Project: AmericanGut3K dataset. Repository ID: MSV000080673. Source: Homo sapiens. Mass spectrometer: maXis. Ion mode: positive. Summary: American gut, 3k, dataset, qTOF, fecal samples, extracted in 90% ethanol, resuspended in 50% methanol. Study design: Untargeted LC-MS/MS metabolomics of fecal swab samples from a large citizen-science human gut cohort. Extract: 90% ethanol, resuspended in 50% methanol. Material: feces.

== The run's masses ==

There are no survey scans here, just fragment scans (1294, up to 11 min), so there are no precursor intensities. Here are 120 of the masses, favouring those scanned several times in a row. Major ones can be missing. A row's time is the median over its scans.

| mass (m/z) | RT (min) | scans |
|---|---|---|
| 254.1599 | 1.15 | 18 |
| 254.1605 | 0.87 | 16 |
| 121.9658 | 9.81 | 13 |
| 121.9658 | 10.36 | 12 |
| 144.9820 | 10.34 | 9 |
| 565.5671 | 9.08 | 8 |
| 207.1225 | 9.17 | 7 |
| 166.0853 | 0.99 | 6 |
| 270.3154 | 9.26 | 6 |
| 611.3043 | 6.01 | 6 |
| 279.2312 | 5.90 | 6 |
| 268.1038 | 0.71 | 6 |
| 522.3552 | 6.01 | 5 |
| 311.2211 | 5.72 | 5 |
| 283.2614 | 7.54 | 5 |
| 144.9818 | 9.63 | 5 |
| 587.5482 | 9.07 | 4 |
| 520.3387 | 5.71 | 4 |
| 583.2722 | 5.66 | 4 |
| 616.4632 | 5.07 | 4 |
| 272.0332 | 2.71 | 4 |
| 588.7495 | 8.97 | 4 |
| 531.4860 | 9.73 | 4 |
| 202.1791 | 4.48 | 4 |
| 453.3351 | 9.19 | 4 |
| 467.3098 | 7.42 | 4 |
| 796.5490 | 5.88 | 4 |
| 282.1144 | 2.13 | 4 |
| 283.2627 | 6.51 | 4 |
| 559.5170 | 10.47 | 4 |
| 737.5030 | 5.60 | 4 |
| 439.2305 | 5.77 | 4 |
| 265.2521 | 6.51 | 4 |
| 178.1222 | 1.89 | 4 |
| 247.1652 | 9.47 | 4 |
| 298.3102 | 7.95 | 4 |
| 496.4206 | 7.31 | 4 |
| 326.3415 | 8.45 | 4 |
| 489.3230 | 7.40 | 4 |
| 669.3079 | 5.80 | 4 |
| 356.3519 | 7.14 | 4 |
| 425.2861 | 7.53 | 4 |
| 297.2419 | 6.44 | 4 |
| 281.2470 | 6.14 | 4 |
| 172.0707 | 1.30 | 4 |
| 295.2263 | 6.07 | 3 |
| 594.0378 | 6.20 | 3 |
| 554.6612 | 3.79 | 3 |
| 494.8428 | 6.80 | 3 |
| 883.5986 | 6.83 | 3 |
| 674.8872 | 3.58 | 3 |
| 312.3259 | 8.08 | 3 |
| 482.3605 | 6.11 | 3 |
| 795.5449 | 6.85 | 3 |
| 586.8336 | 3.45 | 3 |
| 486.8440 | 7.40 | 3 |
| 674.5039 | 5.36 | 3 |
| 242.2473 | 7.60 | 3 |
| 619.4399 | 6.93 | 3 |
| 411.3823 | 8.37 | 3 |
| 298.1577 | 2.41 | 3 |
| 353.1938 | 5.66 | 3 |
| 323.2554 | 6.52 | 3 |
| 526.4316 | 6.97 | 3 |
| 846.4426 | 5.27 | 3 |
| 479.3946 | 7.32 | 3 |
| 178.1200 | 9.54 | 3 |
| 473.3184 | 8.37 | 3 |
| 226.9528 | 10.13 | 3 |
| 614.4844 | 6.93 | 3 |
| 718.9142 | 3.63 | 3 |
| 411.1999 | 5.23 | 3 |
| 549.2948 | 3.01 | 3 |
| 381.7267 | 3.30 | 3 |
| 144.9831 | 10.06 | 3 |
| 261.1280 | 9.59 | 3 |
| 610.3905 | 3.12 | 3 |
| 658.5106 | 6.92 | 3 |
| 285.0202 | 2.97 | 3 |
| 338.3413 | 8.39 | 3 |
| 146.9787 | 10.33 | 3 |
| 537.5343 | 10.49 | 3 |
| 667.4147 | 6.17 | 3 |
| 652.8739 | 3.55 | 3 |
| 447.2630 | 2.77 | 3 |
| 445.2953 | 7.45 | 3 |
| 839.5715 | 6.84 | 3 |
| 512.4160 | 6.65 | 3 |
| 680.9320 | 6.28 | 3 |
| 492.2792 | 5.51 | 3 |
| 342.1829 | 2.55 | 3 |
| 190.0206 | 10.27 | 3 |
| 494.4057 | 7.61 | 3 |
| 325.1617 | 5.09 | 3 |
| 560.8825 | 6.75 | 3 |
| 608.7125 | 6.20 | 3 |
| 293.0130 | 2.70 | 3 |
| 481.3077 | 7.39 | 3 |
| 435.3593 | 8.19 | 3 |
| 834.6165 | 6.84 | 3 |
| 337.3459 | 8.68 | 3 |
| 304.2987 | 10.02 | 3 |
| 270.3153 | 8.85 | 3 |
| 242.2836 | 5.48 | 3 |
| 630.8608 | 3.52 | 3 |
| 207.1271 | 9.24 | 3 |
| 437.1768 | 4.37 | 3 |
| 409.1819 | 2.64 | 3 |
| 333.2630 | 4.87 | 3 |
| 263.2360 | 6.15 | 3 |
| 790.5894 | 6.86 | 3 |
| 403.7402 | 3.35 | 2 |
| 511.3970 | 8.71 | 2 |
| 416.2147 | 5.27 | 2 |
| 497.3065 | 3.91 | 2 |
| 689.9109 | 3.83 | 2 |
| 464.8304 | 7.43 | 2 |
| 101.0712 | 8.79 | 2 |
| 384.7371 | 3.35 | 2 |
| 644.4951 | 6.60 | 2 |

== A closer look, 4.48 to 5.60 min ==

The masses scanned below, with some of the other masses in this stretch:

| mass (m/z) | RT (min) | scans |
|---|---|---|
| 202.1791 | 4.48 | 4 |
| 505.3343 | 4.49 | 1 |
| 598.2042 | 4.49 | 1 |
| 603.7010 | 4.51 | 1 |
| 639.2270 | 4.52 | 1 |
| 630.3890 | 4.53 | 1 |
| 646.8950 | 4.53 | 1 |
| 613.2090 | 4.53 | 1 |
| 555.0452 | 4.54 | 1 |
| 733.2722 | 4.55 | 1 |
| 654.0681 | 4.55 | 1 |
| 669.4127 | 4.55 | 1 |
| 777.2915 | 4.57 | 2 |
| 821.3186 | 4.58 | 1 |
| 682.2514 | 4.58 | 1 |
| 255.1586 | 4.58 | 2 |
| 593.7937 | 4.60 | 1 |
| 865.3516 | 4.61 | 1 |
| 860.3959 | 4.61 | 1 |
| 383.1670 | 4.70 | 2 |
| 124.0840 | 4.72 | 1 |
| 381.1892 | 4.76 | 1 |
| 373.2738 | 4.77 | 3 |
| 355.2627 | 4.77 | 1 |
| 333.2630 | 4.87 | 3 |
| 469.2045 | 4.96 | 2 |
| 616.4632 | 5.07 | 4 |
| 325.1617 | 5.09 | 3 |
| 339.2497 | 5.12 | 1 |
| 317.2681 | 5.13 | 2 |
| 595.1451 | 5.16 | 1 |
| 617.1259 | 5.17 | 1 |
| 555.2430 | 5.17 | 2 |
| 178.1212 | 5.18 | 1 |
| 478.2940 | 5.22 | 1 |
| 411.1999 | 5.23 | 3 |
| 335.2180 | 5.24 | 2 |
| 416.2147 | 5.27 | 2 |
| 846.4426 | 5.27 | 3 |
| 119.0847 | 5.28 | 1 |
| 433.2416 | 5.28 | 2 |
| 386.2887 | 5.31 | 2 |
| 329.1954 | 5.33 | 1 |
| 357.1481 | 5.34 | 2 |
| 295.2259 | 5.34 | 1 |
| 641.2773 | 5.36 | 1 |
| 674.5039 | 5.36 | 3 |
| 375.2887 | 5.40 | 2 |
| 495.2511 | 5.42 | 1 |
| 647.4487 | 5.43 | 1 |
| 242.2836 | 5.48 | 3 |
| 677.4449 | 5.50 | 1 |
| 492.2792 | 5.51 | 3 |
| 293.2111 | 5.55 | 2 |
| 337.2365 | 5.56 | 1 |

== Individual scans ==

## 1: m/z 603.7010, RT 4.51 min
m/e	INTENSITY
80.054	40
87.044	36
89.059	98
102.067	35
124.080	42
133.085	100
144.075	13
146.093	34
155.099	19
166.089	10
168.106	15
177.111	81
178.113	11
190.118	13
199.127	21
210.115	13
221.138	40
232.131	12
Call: Small ions: 89.059 C4H9O2+, 87.044 C4H7O2+. Commonly read as 89.059 (polyethylene glycol unit), though other structures fit. Formula: undetermined. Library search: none.

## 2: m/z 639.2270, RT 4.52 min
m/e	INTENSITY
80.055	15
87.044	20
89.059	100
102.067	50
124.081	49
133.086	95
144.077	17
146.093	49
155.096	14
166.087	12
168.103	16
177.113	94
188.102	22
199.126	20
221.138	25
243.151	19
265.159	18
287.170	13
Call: Small ions: 89.059 C4H9O2+, 87.044 C4H7O2+. Commonly read as 89.059 (polyethylene glycol unit), though other structures fit. Formula: undetermined. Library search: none.

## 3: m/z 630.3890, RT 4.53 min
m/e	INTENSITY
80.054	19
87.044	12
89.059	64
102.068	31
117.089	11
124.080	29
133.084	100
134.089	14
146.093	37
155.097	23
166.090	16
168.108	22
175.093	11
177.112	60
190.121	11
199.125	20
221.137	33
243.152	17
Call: Small ions: 89.059 C4H9O2+, 87.044 C4H7O2+. Commonly read as 89.059 (polyethylene glycol unit), though other structures fit. Formula: undetermined. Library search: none.

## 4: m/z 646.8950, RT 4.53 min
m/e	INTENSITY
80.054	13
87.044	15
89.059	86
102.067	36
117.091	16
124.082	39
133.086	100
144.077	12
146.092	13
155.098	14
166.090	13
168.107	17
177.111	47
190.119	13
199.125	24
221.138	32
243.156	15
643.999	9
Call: Small ions: 146.092 C5H12N3O2+, 117.091 C6H13O2+, 89.059 C4H9O2+, 87.044 C4H7O2+. Commonly read as 89.059 (polyethylene glycol unit), though other structures fit. Formula: undetermined. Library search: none.

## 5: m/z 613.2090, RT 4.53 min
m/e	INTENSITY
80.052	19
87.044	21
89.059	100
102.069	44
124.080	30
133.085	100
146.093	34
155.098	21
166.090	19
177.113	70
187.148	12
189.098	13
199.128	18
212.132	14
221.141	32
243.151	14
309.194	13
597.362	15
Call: Small ions: 89.059 C4H9O2+, 87.044 C4H7O2+. Commonly read as 89.059 (polyethylene glycol unit), though other structures fit. Formula: undetermined. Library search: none.

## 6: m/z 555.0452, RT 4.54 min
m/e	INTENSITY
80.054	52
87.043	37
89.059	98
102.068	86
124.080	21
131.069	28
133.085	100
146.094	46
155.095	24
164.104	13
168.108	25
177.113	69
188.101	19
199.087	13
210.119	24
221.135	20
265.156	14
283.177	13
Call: Small ions: 89.059 C4H9O2+. Commonly read as 89.059 (polyethylene glycol unit), though other structures fit. Formula: undetermined. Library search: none.

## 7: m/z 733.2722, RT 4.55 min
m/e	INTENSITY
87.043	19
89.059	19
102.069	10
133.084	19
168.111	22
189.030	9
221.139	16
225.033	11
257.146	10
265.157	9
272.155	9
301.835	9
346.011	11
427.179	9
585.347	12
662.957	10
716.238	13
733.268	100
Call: Tentative composition C34H46NaO16+. This scan alone may not settle the call.

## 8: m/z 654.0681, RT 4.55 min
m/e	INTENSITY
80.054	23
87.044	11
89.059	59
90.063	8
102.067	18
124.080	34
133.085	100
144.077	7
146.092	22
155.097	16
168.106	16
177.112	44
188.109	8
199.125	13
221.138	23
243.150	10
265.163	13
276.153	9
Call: Small ions: 89.059 C4H9O2+, 87.044 C4H7O2+. Commonly read as 89.059 (polyethylene glycol unit), though other structures fit. Formula: undetermined. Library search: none.

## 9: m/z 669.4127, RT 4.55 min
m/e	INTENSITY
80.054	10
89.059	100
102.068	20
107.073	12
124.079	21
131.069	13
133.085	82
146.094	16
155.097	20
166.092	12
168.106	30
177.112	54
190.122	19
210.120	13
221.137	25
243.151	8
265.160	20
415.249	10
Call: Small ions: 89.059 C4H9O2+. Commonly read as 89.059 (polyethylene glycol unit), though other structures fit. Formula: undetermined. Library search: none.

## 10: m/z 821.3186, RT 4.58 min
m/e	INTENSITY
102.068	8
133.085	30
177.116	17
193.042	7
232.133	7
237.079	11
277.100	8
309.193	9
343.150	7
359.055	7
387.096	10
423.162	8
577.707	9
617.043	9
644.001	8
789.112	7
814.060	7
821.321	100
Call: Formula: undetermined. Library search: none.

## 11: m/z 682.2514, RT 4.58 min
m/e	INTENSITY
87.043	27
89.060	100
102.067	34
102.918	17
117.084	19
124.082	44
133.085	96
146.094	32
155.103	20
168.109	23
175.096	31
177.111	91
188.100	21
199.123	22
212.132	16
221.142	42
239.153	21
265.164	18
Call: Small ions: 89.060 C4H9O2+, 87.043 C4H7O2+. Commonly read as 89.060 (polyethylene glycol unit), though other structures fit. Formula: undetermined. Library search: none.

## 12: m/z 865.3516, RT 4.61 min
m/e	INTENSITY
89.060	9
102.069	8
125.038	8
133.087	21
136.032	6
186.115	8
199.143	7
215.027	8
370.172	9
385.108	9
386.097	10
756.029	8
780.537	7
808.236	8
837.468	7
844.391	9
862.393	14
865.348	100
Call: Small ions: 133.087 C6H13O3+, 89.060 C4H9O2+. Commonly read as 133.087 (polyethylene glycol unit), 89.060 (polyethylene glycol unit), though other structures fit. Formula: undetermined. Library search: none.

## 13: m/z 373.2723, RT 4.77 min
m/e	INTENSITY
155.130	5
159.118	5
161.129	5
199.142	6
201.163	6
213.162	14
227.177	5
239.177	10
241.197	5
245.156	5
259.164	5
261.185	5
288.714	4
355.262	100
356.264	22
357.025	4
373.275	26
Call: Mass differences fit H2O to 355.262. Tentative composition C24H37O3+. Class: Steroids and steroid derivatives.

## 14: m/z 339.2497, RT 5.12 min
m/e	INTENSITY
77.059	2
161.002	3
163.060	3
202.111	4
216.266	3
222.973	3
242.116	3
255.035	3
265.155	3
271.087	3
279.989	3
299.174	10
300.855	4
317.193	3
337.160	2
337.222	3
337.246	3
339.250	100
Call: Ion formula C18H36NaO4+; adduct and structure open. Another ion of the same compound would help confirm this.

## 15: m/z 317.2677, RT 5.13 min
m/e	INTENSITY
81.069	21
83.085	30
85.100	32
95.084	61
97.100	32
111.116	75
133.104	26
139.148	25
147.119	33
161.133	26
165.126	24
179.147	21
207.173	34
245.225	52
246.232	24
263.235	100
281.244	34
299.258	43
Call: Peaks explained: 263.235 C18H31O+, 111.116 C8H15+. Likely formula C18H36O4 ([M+H]+, ion C18H37O4+). Class: Fatty Acyls.

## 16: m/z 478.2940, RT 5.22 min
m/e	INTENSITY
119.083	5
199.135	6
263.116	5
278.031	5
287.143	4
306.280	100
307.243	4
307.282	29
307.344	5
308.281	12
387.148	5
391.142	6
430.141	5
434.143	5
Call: Likely formula C23H44NO7P ([M+H]+, ion C23H45NO7P+).
Structure candidates for C23H44NO7P [M+H]+, most likely first: GP-NAE 18:2, CCCCCC=CCC=CCCCCCCCC(=O)NCCOP(=O)(O)OCC(O)CO: 38% | CCCCCC=CCC=CCCCCCCCC(=O)C(CN)OP(=O)(O)OCC(O)CO: 8% | other: 54%

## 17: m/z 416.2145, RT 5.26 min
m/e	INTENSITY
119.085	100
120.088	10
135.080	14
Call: Tentative composition C17H30N5O7+. The call may need more than this one scan.

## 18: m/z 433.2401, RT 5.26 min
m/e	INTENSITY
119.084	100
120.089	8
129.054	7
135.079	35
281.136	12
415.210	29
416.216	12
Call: Small ions: 119.084 C9H11+. Formula: undetermined. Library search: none.

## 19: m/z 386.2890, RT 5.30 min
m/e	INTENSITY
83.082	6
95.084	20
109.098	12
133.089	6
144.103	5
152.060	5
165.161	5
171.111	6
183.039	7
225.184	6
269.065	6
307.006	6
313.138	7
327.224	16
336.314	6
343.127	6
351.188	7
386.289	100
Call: Tentative composition C21H40NO5+. This scan alone may not settle the call.

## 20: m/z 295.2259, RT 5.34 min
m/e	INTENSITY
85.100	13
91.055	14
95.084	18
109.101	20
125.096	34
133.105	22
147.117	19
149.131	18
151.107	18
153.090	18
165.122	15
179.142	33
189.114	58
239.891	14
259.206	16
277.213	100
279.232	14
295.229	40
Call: Ion formula C18H31O3+; adduct and structure open. This scan alone may not settle the call.

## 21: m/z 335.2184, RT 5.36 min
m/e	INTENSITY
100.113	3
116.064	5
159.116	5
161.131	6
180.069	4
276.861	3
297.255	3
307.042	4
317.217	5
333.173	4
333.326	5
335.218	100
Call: Tentative composition C18H32NaO4+. This scan alone may not settle the call.

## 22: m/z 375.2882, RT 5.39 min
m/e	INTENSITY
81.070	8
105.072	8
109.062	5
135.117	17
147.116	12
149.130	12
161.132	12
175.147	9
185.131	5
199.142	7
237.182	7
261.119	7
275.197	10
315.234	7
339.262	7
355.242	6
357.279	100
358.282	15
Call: Fragment formulas: 357.279 C24H37O2+, 175.147 C13H19+, 161.132 C12H17+, 147.116 C11H15+, 135.117 C10H15+, 81.070 C6H9+. Ion formula C24H39O3+; adduct and structure open. Class: Steroids and steroid derivatives.

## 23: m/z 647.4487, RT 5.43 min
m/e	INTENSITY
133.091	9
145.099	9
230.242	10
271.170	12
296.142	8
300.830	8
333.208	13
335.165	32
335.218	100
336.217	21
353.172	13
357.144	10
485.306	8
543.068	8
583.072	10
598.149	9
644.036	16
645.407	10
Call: Assigned product ions: 335.218 C18H32NaO4+, 271.170 C18H23O2+. Tentative composition C36H64NaO8+.

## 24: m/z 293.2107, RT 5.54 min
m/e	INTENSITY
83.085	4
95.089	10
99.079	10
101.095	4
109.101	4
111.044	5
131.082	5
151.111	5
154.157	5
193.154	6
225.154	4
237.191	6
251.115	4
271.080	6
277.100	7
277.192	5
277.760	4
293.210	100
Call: Ion formula C18H29O3+; adduct and structure open. This scan alone may not settle the call.

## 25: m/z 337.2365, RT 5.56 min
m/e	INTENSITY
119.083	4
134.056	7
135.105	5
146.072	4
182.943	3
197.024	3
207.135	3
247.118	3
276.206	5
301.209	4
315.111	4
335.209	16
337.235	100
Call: Ion formula C20H33O4+; adduct and structure open. This scan alone may not settle the call.

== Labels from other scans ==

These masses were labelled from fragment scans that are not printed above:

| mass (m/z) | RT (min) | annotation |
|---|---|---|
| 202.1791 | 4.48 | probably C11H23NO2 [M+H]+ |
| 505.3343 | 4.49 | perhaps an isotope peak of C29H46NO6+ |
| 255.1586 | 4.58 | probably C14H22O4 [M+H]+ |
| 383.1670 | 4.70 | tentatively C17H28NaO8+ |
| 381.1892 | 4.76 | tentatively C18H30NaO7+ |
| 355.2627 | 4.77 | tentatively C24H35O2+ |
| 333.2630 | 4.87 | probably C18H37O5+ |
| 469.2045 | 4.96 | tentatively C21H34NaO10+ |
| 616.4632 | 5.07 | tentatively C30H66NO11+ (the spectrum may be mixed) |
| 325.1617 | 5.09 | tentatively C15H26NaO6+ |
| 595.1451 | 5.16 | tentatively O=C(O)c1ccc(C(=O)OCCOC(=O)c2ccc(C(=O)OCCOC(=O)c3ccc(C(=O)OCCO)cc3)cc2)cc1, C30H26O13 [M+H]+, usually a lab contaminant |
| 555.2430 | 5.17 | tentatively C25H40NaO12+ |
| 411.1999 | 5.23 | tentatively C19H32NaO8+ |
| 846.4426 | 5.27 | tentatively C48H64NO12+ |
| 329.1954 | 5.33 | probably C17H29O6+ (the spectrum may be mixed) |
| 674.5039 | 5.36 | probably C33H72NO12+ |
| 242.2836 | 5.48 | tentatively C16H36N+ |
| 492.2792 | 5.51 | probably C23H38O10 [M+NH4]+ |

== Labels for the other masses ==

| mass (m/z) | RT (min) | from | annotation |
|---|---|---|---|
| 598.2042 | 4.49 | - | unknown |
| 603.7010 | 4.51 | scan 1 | unknown |
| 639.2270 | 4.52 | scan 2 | unknown |
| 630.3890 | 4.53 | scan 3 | unknown |
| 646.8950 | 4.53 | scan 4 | unknown |
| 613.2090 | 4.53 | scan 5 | unknown |
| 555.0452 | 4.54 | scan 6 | unknown |
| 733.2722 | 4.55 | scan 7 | tentatively C34H46NaO16+ |
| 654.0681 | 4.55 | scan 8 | unknown |
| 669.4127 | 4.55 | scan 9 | unknown |
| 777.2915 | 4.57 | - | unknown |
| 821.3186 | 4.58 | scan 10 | unknown |
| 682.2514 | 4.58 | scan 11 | unknown |
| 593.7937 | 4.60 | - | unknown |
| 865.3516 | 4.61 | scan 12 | unknown |
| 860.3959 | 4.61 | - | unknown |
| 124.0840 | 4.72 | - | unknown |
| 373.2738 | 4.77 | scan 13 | tentatively C24H37O3+ |
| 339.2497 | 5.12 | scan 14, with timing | probably [M+Na]+ of the molecule that gives 317.2681 (C18H36O4) |
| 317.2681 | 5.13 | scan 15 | probably C18H36O4 [M+H]+ |
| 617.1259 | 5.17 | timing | probably [M+Na]+ of the molecule that gives 595.1451 (C30H26O13), usually a lab contaminant |
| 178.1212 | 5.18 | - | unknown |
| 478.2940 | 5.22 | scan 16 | probably C23H44NO7P [M+H]+ |
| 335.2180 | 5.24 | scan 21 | tentatively C18H32NaO4+ |
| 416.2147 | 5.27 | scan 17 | tentatively C17H30N5O7+ |
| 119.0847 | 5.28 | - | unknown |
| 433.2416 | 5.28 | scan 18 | unknown |
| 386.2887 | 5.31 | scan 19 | tentatively C21H40NO5+ |
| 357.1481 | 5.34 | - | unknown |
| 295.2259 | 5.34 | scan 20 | probably C18H31O3+ |
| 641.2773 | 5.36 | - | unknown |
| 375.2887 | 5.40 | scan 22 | C24H39O3+ |
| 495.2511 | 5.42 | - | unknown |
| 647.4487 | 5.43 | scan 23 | tentatively C36H64NaO8+ |
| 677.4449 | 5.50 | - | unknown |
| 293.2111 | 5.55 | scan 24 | probably C18H29O3+ |
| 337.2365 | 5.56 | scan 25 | probably C20H33O4+ |

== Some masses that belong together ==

- At 5.13 min, 2 masses probably come from one molecule, C18H36O4: 317.2681 [M+H]+ and 339.2497 [M+Na]+.
- At 5.16 min, 2 masses probably come from one molecule, tentatively O=C(O)c1ccc(C(=O)OCCOC(=O)c2ccc(C(=O)OCCOC(=O)c3ccc(C(=O)OCCO)cc3)cc2)cc1 (C30H26O13), usually a lab contaminant: 595.1451 [M+H]+ and 617.1259 [M+Na]+.